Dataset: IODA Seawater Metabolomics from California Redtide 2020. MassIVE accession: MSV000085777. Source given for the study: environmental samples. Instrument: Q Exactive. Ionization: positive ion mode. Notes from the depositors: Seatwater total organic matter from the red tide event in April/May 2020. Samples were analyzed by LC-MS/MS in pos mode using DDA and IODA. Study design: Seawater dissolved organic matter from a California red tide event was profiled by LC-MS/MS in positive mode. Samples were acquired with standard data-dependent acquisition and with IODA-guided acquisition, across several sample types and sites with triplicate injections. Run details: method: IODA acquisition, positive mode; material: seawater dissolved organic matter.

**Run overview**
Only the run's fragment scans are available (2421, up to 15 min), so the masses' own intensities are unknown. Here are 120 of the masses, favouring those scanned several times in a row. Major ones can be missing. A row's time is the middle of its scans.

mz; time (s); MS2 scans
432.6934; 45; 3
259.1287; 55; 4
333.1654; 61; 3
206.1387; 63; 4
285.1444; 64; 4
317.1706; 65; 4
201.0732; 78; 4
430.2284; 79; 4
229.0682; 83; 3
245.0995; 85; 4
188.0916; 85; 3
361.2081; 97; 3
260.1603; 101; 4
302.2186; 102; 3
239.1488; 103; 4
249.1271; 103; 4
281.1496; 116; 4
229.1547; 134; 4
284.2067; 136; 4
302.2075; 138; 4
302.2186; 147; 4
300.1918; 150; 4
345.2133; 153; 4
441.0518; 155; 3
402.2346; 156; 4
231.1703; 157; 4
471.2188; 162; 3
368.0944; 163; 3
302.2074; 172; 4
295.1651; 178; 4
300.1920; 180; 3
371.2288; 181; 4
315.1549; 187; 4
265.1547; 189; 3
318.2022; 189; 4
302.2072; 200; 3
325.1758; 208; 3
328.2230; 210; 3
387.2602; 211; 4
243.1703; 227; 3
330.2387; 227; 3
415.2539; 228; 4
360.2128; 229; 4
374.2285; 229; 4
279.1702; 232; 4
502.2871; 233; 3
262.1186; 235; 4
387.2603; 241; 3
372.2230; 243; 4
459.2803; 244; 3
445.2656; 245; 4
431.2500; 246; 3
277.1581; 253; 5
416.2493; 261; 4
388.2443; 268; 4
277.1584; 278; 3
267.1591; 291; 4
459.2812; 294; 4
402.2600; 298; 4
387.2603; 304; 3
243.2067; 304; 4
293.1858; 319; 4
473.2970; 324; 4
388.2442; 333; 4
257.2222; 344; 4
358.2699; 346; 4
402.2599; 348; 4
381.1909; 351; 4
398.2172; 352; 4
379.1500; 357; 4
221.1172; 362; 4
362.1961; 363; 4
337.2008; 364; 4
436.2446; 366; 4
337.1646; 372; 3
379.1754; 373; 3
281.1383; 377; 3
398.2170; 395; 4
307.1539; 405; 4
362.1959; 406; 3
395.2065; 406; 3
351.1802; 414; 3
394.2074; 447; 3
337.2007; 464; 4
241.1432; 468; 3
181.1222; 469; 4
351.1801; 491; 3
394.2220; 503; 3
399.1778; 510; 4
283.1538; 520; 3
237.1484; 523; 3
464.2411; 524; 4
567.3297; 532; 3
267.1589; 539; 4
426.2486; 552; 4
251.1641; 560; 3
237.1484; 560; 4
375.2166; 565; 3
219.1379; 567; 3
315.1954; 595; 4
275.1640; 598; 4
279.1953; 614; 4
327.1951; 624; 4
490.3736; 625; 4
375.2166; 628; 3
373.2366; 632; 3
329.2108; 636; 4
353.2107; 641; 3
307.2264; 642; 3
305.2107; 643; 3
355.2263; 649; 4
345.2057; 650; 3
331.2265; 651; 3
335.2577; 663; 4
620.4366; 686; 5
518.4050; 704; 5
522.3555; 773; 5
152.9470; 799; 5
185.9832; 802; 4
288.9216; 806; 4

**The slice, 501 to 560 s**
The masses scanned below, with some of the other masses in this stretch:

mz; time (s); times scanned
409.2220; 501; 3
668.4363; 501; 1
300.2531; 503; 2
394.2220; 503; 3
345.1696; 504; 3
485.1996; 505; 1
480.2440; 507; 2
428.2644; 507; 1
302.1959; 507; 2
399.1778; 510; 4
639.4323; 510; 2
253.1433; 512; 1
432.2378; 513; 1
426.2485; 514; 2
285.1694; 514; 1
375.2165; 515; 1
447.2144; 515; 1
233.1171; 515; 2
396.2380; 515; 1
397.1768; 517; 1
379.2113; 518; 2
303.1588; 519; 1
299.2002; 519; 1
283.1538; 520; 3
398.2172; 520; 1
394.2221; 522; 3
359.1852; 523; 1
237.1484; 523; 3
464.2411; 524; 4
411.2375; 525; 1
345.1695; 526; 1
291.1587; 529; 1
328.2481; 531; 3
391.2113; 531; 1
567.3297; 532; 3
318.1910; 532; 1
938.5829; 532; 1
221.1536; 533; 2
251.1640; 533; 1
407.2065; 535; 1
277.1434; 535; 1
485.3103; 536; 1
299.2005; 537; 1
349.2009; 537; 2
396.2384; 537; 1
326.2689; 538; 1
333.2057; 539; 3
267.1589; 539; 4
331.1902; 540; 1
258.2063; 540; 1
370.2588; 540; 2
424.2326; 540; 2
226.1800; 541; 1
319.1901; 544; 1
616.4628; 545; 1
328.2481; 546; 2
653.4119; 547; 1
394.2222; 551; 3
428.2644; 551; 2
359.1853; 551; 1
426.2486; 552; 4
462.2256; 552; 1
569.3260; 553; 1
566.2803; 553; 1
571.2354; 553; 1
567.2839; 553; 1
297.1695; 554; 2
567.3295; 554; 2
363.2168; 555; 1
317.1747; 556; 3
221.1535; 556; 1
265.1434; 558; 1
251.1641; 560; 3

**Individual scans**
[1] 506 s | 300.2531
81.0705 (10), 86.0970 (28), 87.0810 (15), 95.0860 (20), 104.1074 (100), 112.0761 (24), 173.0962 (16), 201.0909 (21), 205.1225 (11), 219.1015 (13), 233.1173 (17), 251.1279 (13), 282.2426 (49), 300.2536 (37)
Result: C17H34NO3+; most likely C17H33NO3 as [M+H]+. No structure assigned. Confidence 0.87.
Assigned peaks: 81.0705: C6H9+ | 86.0970: C5H12N+ | 87.0810: C5H11O+ | 95.0860: C7H11+ | 104.1074: C5H14NO+ | 112.0761: C6H10NO+ | 282.2426: C17H32NO2+ | 300.2536: C17H34NO3+ (precursor)

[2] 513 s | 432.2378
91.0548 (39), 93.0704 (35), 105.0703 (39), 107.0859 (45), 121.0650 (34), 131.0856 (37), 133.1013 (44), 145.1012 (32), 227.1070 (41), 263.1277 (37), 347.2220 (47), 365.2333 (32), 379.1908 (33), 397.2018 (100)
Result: Ion formula probably C24H34NO6+. Confidence 0.89.
Assigned peaks: 91.0548: C7H7+ | 93.0704: C7H9+ | 105.0703: C8H9+ | 107.0859: C8H11+ | 121.0650: C8H9O+ | 227.1070: C15H15O2+ | 263.1277: C15H19O4+ | 347.2220: C21H31O4+ | 365.2333: C21H33O5+ | 379.1908: C24H27O4+ | 397.2018: C24H29O5+

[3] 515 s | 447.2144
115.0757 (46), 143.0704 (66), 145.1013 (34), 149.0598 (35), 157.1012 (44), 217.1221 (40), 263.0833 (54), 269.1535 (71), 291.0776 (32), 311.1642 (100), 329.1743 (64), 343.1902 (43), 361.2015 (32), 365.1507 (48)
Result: Ion formula probably C23H36KO6+. Another ion of the same compound would help confirm this. Confidence 0.63.
Assigned peaks: 115.0757: C6H11O2+ | 143.0704: C7H11O3+ | 149.0598: C9H9O2+ | 157.1012: C12H13+ | 217.1221: C14H17O2+ | 311.1642: C20H23O3+ | 329.1743: C20H25O4+ | 343.1902: C21H27O4+ | 361.2015: C21H29O5+ | 365.1507: C21H26KO3+

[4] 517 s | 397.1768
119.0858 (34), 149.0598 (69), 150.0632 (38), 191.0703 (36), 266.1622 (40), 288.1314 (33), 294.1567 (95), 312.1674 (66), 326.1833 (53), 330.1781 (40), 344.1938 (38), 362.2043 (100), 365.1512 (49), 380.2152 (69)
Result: Neutral losses: CH4O to 365.1512. Fragments with one fitting formula: 119.0858 C9H11+.

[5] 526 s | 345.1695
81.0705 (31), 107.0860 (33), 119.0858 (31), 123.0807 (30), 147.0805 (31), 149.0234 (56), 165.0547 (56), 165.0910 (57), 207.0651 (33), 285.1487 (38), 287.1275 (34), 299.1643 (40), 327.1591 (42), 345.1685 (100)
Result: Ion formula C20H25O5+; adduct and structure open. Confidence 0.99.
Assigned peaks: 81.0705: C6H9+ | 107.0860: C8H11+ | 119.0858: C9H11+ | 123.0807: C8H11O+ | 147.0805: C10H11O+ | 149.0234: C8H5O3+ | 165.0547: C9H9O3+ | 165.0910: C10H13O2+ | 207.0651: C11H11O4+ | 285.1487: C18H21O3+ | 287.1275: C17H19O4+ | 299.1643: C19H23O3+ | 327.1591: C20H23O4+ | 345.1685: C20H25O5+ (precursor)

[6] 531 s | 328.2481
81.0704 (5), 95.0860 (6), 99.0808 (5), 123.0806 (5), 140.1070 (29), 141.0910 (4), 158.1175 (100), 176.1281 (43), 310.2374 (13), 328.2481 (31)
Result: [M+H]+ of C18H33NO4; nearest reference CC(C)CC1NC(=O)CCCCCCCC(C)OC(=O)CC1O, or a close isomer.
Assigned peaks: 123.0806: C8H11O+ | 140.1070: C8H14NO+ | 158.1175: C8H16NO2+ | 176.1281: C8H18NO3+ | 310.2374: C18H32NO3+ | 328.2481: C18H34NO4+ (precursor)

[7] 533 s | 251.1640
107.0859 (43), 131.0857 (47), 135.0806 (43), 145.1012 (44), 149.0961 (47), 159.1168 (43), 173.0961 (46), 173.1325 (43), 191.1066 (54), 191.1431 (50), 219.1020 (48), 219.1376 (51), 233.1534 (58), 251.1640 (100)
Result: C15H23O3+; most likely C15H22O3 as [M+H]+. No structure assigned. Confidence 0.84.
Assigned peaks: 107.0859: C8H11+ | 149.0961: C10H13O+ | 159.1168: C12H15+ | 173.0961: C12H13O+ | 173.1325: C13H17+ | 191.1066: C12H15O2+ | 191.1431: C13H19O+ | 219.1376: C14H19O2+ | 233.1534: C15H21O2+ | 251.1640: C15H23O3+ (precursor)

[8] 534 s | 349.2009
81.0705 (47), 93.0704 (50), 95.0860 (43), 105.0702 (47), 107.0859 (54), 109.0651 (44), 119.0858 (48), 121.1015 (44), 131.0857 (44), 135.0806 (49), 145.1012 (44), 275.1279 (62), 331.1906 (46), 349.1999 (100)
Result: C20H29O5+; most likely C20H28O5 as [M+H]+. No structure assigned. Confidence 0.83.
Assigned peaks: 81.0705: C6H9+ | 93.0704: C7H9+ | 95.0860: C7H11+ | 105.0702: C8H9+ | 107.0859: C8H11+ | 109.0651: C7H9O+ | 119.0858: C9H11+ | 275.1279: C16H19O4+ | 331.1906: C20H27O4+ | 349.1999: C20H29O5+ (precursor)

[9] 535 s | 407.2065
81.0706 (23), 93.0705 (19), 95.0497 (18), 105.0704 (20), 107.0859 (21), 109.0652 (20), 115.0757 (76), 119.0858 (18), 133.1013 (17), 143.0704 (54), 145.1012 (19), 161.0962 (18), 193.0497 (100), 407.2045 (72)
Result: C22H31O7+; most likely C22H30O7 as [M+H]+. No structure assigned. Confidence 0.88.
Assigned peaks: 81.0706: C6H9+ | 93.0705: C7H9+ | 95.0497: C6H7O+ | 105.0704: C8H9+ | 107.0859: C8H11+ | 109.0652: C7H9O+ | 115.0757: C6H11O2+ | 119.0858: C9H11+ | 143.0704: C7H11O3+ | 161.0962: C11H13O+ | 193.0497: C10H9O4+ | 407.2045: C22H31O7+ (precursor)

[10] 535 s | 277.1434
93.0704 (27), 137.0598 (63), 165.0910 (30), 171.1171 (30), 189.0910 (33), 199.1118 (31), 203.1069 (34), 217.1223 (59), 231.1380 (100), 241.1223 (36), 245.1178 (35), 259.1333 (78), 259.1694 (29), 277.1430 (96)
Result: Ion formula C16H21O4+; adduct and structure open. Confidence 0.99.
Assigned peaks: 93.0704: C7H9+ | 137.0598: C8H9O2+ | 165.0910: C10H13O2+ | 171.1171: C13H15+ | 189.0910: C12H13O2+ | 199.1118: C14H15O+ | 203.1069: C13H15O2+ | 217.1223: C14H17O2+ | 231.1380: C15H19O2+ | 241.1223: C16H17O2+ | 245.1178: C15H17O3+ | 259.1333: C16H19O3+ | 277.1430: C16H21O4+ (precursor)

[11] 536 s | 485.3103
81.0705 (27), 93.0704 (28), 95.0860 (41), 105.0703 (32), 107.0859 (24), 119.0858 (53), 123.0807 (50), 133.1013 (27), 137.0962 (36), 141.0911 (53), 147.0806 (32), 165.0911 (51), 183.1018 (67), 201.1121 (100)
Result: C26H45O8+; most likely C26H44O8 as [M+H]+. No structure assigned. Confidence 0.94.
Assigned peaks: 81.0705: C6H9+ | 93.0704: C7H9+ | 95.0860: C7H11+ | 105.0703: C8H9+ | 107.0859: C8H11+ | 119.0858: C9H11+ | 123.0807: C8H11O+ | 137.0962: C9H13O+ | 141.0911: C8H13O2+ | 147.0806: C10H11O+ | 165.0911: C10H13O2+ | 183.1018: C10H15O3+ | 201.1121: C10H17O4+

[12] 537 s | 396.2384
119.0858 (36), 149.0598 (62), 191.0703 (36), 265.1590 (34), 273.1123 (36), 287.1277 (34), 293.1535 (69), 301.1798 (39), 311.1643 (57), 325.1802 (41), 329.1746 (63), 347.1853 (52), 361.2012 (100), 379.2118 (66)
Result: C21H34NO6+; most likely C21H30O6 as [M+NH4]+. No structure assigned. Confidence 0.96.
Assigned peaks: 119.0858: C9H11+ | 149.0598: C9H9O2+ | 191.0703: C11H11O3+ | 265.1590: C19H21O+ | 293.1535: C20H21O2+ | 301.1798: C19H25O3+ | 311.1643: C20H23O3+ | 325.1802: C21H25O3+ | 329.1746: C20H25O4+ | 347.1853: C20H27O5+ | 361.2012: C21H29O5+ | 379.2118: C21H31O6+

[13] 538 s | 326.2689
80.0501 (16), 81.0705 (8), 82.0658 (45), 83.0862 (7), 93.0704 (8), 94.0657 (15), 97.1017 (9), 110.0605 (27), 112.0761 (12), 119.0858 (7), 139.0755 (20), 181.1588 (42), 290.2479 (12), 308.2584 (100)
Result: Ion formula C19H36NO3+; adduct and structure open. Confidence 0.99.
Assigned peaks: 80.0501: C5H6N+ | 81.0705: C6H9+ | 82.0658: C5H8N+ | 83.0862: C6H11+ | 93.0704: C7H9+ | 94.0657: C6H8N+ | 97.1017: C7H13+ | 110.0605: C6H8NO+ | 112.0761: C6H10NO+ | 119.0858: C9H11+ | 139.0755: C8H11O2+ | 181.1588: C12H21O+ | 290.2479: C19H32NO+ | 308.2584: C19H34NO2+

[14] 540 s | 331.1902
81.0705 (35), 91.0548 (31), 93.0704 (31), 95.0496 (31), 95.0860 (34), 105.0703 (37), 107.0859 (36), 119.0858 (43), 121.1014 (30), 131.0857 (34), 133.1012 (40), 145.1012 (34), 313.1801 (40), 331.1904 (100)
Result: Ion formula C20H27O4+; adduct and structure open. Confidence 1.00.
Assigned peaks: 81.0705: C6H9+ | 91.0548: C7H7+ | 93.0704: C7H9+ | 95.0496: C6H7O+ | 95.0860: C7H11+ | 105.0703: C8H9+ | 107.0859: C8H11+ | 119.0858: C9H11+ | 313.1801: C20H25O3+ | 331.1904: C20H27O4+ (precursor)

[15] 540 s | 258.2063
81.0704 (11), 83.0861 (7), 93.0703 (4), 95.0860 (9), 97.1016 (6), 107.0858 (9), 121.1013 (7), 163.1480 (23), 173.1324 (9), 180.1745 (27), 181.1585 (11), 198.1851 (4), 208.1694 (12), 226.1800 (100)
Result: C14H28NO3+; most likely C14H27NO3 as [M+H]+. No structure assigned. Confidence 0.99.
Assigned peaks: 81.0704: C6H9+ | 83.0861: C6H11+ | 93.0703: C7H9+ | 95.0860: C7H11+ | 97.1016: C7H13+ | 107.0858: C8H11+ | 163.1480: C12H19+ | 173.1324: C13H17+ | 180.1745: C12H22N+ | 181.1585: C12H21O+ | 198.1851: C12H24NO+ | 208.1694: C13H22NO+ | 226.1800: C13H24NO2+
Chance of each structure for C14H27NO3 [M+H]+: COC(=O)CCCCCCCCCCCC(N)=O (in silico) 9% | 14-amino-14-oxotetradecanoic acid, NC(=O)CCCCCCCCCCCCC(=O)O (in silico) 3% | none of these 88%

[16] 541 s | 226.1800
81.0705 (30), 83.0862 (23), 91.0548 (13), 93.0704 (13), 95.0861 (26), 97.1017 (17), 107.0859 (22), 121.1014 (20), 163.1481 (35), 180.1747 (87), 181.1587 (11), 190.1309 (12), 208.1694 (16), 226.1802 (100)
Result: Ion formula C13H24NO2+; adduct and structure open. Confidence 1.00.
Assigned peaks: 81.0705: C6H9+ | 83.0862: C6H11+ | 91.0548: C7H7+ | 93.0704: C7H9+ | 95.0861: C7H11+ | 97.1017: C7H13+ | 107.0859: C8H11+ | 163.1481: C12H19+ | 180.1747: C12H22N+ | 181.1587: C12H21O+ | 208.1694: C13H22NO+ | 226.1802: C13H24NO2+ (precursor)

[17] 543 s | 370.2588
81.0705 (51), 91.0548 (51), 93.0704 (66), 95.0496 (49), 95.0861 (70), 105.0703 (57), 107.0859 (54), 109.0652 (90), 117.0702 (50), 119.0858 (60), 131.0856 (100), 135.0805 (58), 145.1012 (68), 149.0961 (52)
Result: C20H36NO5+; most likely C20H32O5 as [M+NH4]+. No structure assigned. Confidence 0.95.
Assigned peaks: 81.0705: C6H9+ | 91.0548: C7H7+ | 93.0704: C7H9+ | 95.0496: C6H7O+ | 95.0861: C7H11+ | 105.0703: C8H9+ | 107.0859: C8H11+ | 109.0652: C7H9O+ | 117.0702: C9H9+ | 119.0858: C9H11+ | 149.0961: C10H13O+
Chance of each structure for C20H32O5 [M+NH4]+: Thromboxane A2, CCCCCC(O)C=CC1OC2CC(O2)C1CC=CCCCC(=O)O 13% | none of these 87%

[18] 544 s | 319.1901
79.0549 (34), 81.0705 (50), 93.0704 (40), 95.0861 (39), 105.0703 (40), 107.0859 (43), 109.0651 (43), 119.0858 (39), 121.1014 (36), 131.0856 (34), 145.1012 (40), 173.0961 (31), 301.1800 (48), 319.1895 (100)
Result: Ion formula C19H27O4+; adduct and structure open. Confidence 1.00.
Assigned peaks: 79.0549: C6H7+ | 81.0705: C6H9+ | 93.0704: C7H9+ | 95.0861: C7H11+ | 105.0703: C8H9+ | 107.0859: C8H11+ | 109.0651: C7H9O+ | 119.0858: C9H11+ | 173.0961: C12H13O+ | 301.1800: C19H25O3+ | 319.1895: C19H27O4+ (precursor)

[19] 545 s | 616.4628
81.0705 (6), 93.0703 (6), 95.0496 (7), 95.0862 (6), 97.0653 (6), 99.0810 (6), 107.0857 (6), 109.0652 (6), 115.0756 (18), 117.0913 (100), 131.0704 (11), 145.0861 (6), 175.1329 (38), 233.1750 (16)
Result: [M+NH4]+ of C30H62O11; best candidate, uncertain: PPG (10), CC(O)COC(C)COC(C)COC(C)COC(C)COC(C)COC(C)COC(C)COC(C)COC(C)CO. Confidence 0.65.
Assigned peaks: 81.0705: C6H9+ | 93.0703: C7H9+ | 95.0496: C6H7O+ | 95.0862: C7H11+ | 97.0653: C6H9O+ | 99.0810: C6H11O+ | 107.0857: C8H11+ | 109.0652: C7H9O+ | 115.0756: C6H11O2+ | 117.0913: C6H13O2+ | 131.0704: C6H11O3+ | 175.1329: C9H19O3+ | 233.1750: C12H25O4+
Chance of each structure for C30H62O11 [M+NH4]+: PPG (10), CC(O)COC(C)COC(C)COC(C)COC(C)COC(C)COC(C)COC(C)COC(C)COC(C)CO 65% | CC(O)COC(C)COC(C)COC(C)COC(C)COCC(C)OCC(C)OCC(C)OCC(C)OCC(C)O 7% | none of these 28%

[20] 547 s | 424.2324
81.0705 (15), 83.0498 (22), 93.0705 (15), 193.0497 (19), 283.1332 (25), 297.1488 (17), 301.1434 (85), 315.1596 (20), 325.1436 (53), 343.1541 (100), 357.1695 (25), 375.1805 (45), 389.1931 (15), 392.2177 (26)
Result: C22H34NO7+; most likely C22H30O7 as [M+NH4]+. No structure assigned. Confidence 0.99.
Assigned peaks: 81.0705: C6H9+ | 83.0498: C5H7O+ | 93.0705: C7H9+ | 193.0497: C10H9O4+ | 297.1488: C19H21O3+ | 315.1596: C19H23O4+ | 325.1436: C20H21O4+ | 343.1541: C20H23O5+ | 357.1695: C21H25O5+ | 375.1805: C21H27O6+

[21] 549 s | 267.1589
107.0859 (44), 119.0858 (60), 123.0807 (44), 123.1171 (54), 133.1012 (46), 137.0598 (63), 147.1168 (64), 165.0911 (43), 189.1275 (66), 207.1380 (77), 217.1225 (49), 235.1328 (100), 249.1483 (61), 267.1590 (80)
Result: Ion formula C15H23O4+; adduct and structure open. Confidence 1.00.
Assigned peaks: 107.0859: C8H11+ | 119.0858: C9H11+ | 123.0807: C8H11O+ | 123.1171: C9H15+ | 137.0598: C8H9O2+ | 147.1168: C11H15+ | 165.0911: C10H13O2+ | 189.1275: C13H17O+ | 207.1380: C13H19O2+ | 217.1225: C14H17O2+ | 235.1328: C14H19O3+ | 249.1483: C15H21O3+ | 267.1590: C15H23O4+ (precursor)

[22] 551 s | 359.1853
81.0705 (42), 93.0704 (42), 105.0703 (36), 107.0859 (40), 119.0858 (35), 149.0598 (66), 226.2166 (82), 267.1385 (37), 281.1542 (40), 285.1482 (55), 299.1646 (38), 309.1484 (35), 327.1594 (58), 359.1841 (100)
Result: Ion formula C21H27O5+; adduct and structure open. Confidence 1.00.
Assigned peaks: 81.0705: C6H9+ | 93.0704: C7H9+ | 105.0703: C8H9+ | 107.0859: C8H11+ | 119.0858: C9H11+ | 149.0598: C9H9O2+ | 267.1385: C18H19O2+ | 281.1542: C19H21O2+ | 285.1482: C18H21O3+ | 299.1646: C19H23O3+ | 309.1484: C20H21O3+ | 327.1594: C20H23O4+ | 359.1841: C21H27O5+ (precursor)

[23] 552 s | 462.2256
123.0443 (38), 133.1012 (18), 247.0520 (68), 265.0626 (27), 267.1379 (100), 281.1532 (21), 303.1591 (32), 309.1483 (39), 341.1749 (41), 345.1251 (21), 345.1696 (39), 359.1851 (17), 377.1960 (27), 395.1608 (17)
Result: Ranked ion formulas (unconfirmed): C21H37NO8P+, score 0.27. Fragments with one fitting formula: 123.0443 C7H7O2+.

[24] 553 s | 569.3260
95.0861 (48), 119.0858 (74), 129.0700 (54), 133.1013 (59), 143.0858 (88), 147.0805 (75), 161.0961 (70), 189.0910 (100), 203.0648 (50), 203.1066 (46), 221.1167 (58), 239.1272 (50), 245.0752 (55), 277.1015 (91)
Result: Fragments with one fitting formula: 143.0858 C11H11+, 129.0700 C10H9+, 119.0858 C9H11+, 95.0861 C7H11+.

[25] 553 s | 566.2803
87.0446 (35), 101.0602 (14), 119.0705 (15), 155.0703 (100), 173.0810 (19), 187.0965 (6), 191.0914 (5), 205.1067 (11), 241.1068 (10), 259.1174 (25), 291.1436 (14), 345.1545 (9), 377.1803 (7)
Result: C25H44NO13+; most likely C25H40O13 as [M+NH4]+. No structure assigned. Confidence 0.99. Likely class: Carboxylic acids and derivatives.
Assigned peaks: 87.0446: C4H7O2+ | 101.0602: C5H9O2+ | 119.0705: C5H11O3+ | 155.0703: C8H11O3+ | 173.0810: C8H13O4+ | 187.0965: C9H15O4+ | 191.0914: C8H15O5+ | 205.1067: C9H17O5+ | 241.1068: C12H17O5+ | 259.1174: C12H19O6+ | 291.1436: C13H23O7+ | 345.1545: C16H25O8+ | 377.1803: C17H29O9+
Chance of each structure for C25H40O13 [M+NH4]+: COC(=O)CC(C)OC(=O)CC(C)OC(=O)CC(C)OC(=O)CC(C)OC(=O)CC(C)OC(=O)CC(C)O (in silico) 16% | none of these 84%

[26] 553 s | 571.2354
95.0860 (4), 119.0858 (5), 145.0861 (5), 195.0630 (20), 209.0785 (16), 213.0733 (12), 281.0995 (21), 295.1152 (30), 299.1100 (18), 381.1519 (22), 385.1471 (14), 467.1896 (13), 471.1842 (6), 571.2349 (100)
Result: Elutes with scan 25, and together they fit one molecule, C25H40O13, as [M+NH4]+ there and [M+Na]+ here. So this ion is probably C25H40NaO13+.
Assigned peaks: 95.0860: C7H11+ | 119.0858: C9H11+ | 195.0630: C8H12NaO4+ | 209.0785: C9H14NaO4+ | 213.0733: C8H14NaO5+ | 281.0995: C12H18NaO6+ | 295.1152: C13H20NaO6+ | 299.1100: C12H20NaO7+ | 381.1519: C17H26NaO8+ | 385.1471: C16H26NaO9+ | 467.1896: C21H32NaO10+ | 471.1842: C20H32NaO11+ | 571.2349: C25H40NaO13+ (precursor)
Chance of each structure for C25H40O13 [M+Na]+: CCC(O)C(=O)OC(CC)C(=O)OC(CC)C(=O)OC(CC)C(=O)OC(CC)C(=O)OC(CC)C(=O)OC 7% | COC(=O)CC(C)OC(=O)CC(C)OC(=O)CC(C)OC(=O)CC(C)OC(=O)CC(C)OC(=O)CC(C)O (in silico) 6% | none of these 87%

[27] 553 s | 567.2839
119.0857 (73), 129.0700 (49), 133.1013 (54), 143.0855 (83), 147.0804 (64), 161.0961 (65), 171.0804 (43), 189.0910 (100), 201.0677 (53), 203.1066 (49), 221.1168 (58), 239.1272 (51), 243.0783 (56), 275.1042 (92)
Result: C25H44NO13+; most likely C25H40O13 as [M+NH4]+. No structure assigned. The selected precursor is its M+1 isotope peak. Confidence 0.90.

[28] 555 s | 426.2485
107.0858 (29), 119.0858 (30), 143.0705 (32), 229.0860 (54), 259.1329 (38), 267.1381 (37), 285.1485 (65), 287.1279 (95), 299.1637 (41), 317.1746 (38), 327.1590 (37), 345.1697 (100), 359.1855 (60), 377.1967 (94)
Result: C22H36NO7+; most likely C22H32O7 as [M+NH4]+. No structure assigned. Confidence 0.97.
Assigned peaks: 107.0858: C8H11+ | 119.0858: C9H11+ | 143.0705: C7H11O3+ | 229.0860: C14H13O3+ | 299.1637: C19H23O3+ | 317.1746: C19H25O4+ | 327.1590: C20H23O4+ | 345.1697: C20H25O5+ | 359.1855: C21H27O5+ | 377.1967: C21H29O6+

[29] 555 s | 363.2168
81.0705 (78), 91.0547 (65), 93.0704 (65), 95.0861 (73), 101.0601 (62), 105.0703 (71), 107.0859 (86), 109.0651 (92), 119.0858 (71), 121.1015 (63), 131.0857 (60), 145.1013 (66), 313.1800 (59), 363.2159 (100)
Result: C21H31O5+; most likely C21H30O5 as [M+H]+. No structure assigned. Confidence 0.83.
Assigned peaks: 81.0705: C6H9+ | 91.0547: C7H7+ | 93.0704: C7H9+ | 95.0861: C7H11+ | 101.0601: C5H9O2+ | 105.0703: C8H9+ | 107.0859: C8H11+ | 109.0651: C7H9O+ | 119.0858: C9H11+ | 313.1800: C20H25O3+ | 363.2159: C21H31O5+ (precursor)

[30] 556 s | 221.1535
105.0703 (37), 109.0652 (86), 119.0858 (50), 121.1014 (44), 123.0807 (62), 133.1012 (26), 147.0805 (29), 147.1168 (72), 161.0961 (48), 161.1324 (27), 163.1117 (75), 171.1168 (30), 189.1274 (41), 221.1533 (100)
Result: Ion formula C14H21O2+; adduct and structure open. Confidence 1.00.
Assigned peaks: 105.0703: C8H9+ | 109.0652: C7H9O+ | 119.0858: C9H11+ | 123.0807: C8H11O+ | 147.0805: C10H11O+ | 147.1168: C11H15+ | 161.0961: C11H13O+ | 161.1324: C12H17+ | 163.1117: C11H15O+ | 171.1168: C13H15+ | 189.1274: C13H17O+ | 221.1533: C14H21O2+ (precursor)

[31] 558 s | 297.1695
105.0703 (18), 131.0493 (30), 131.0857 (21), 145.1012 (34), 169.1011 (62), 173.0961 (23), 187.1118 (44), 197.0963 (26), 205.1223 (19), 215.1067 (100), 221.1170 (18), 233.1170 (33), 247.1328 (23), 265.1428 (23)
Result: C16H25O5+; most likely C16H24O5 as [M+H]+. No structure assigned. Confidence 0.91.
Assigned peaks: 105.0703: C8H9+ | 131.0493: C9H7O+ | 169.1011: C13H13+ | 187.1118: C13H15O+ | 197.0963: C14H13O+ | 205.1223: C13H17O2+ | 215.1067: C14H15O2+ | 221.1170: C13H17O3+ | 233.1170: C14H17O3+ | 247.1328: C15H19O3+ | 265.1428: C15H21O4+

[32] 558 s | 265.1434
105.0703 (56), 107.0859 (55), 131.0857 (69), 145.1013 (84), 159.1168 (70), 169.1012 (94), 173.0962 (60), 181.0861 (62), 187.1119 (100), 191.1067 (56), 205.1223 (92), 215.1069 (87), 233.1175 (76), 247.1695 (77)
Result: Ion formula C15H21O4+; adduct and structure open. Confidence 0.99.
Assigned peaks: 105.0703: C8H9+ | 107.0859: C8H11+ | 159.1168: C12H15+ | 169.1012: C13H13+ | 173.0962: C12H13O+ | 181.0861: C10H13O3+ | 187.1119: C13H15O+ | 191.1067: C12H15O2+ | 205.1223: C13H17O2+ | 215.1069: C14H15O2+ | 233.1175: C14H17O3+

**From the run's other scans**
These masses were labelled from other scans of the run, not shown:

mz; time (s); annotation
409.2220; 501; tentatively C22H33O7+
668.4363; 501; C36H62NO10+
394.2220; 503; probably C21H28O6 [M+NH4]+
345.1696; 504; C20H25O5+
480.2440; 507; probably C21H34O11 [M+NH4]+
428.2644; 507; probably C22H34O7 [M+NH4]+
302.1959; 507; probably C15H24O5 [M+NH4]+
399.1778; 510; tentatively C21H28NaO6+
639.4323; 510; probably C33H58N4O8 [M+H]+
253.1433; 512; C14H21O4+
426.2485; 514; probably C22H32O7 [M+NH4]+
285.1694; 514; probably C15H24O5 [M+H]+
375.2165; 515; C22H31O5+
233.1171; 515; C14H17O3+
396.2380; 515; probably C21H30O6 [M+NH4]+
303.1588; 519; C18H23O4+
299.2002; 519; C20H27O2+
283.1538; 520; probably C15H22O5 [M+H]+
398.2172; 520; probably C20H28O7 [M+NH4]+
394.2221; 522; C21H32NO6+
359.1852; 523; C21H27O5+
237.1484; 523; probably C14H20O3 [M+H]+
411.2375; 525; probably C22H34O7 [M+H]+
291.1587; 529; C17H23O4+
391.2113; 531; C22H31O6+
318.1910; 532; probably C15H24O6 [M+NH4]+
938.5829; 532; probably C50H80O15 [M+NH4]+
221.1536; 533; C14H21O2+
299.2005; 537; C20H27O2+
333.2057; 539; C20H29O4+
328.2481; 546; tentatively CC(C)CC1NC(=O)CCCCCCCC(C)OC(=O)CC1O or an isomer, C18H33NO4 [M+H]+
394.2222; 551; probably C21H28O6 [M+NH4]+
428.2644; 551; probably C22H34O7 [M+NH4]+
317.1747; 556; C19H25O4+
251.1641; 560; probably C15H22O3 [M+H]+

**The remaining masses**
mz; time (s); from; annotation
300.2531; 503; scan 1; probably C17H33NO3 [M+H]+
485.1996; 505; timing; probably [M+Na]+ of the molecule that gives 480.2440 (C21H34O11)
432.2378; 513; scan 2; tentatively C24H34NO6+
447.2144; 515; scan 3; tentatively C23H36KO6+
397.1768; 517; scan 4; unlabelled
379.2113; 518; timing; probably [M+H]+ of the molecule that gives 396.2380 (C21H30O6)
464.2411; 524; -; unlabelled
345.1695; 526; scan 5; C20H25O5+
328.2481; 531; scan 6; tentatively CC(C)CC1NC(=O)CCCCCCCC(C)OC(=O)CC1O or an isomer, C18H33NO4 [M+H]+
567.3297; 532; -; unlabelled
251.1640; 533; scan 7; probably C15H22O3 [M+H]+
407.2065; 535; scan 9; probably C22H30O7 [M+H]+
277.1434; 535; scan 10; C16H21O4+
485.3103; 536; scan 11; probably C26H44O8 [M+H]+
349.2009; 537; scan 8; probably C20H28O5 [M+H]+
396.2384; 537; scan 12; probably C21H30O6 [M+NH4]+
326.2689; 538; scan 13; C19H36NO3+
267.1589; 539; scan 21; C15H23O4+
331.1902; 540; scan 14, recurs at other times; C20H27O4+ (perhaps background, or a peak's tail)
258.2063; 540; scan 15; probably C14H27NO3 [M+H]+
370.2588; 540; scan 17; probably C20H32O5 [M+NH4]+
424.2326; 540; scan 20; probably C22H30O7 [M+NH4]+
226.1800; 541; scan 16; C13H24NO2+
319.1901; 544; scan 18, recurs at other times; C19H27O4+ (perhaps background, or a peak's tail)
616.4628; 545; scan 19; tentatively PPG (10), C30H62O11 [M+NH4]+, usually a lab contaminant
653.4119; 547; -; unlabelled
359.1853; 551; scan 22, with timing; probably [M+H-H2O]+ of the molecule that gives 394.2222 (C21H28O6)
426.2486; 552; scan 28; probably C22H32O7 [M+NH4]+
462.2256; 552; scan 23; unlabelled
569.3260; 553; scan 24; unlabelled
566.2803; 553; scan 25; probably C25H40O13 [M+NH4]+
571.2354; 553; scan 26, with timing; probably [M+Na]+ of the molecule that gives 566.2803 (C25H40O13)
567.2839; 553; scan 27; perhaps an isotope peak of C25H44NO13+
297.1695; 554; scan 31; probably C16H24O5 [M+H]+
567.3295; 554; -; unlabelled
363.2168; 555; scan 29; probably C21H30O5 [M+H]+
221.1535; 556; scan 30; C14H21O2+
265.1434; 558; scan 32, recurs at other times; C15H21O4+ (perhaps background, or a peak's tail)

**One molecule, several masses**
- At 507 s, 2 masses probably come from one molecule, C21H34O11: 480.2440 [M+NH4]+ and 485.1996 [M+Na]+.
- At 515 s, 2 masses probably come from one molecule, C21H30O6: 396.2380 [M+NH4]+ and 379.2113 [M+H]+.
- At 551 s, 2 masses probably come from one molecule, C21H28O6: 394.2222 [M+NH4]+ and 359.1853 [M+H-H2O]+.
- At 553 s, 2 masses probably come from one molecule, C25H40O13: 566.2803 [M+NH4]+ and 571.2354 [M+Na]+.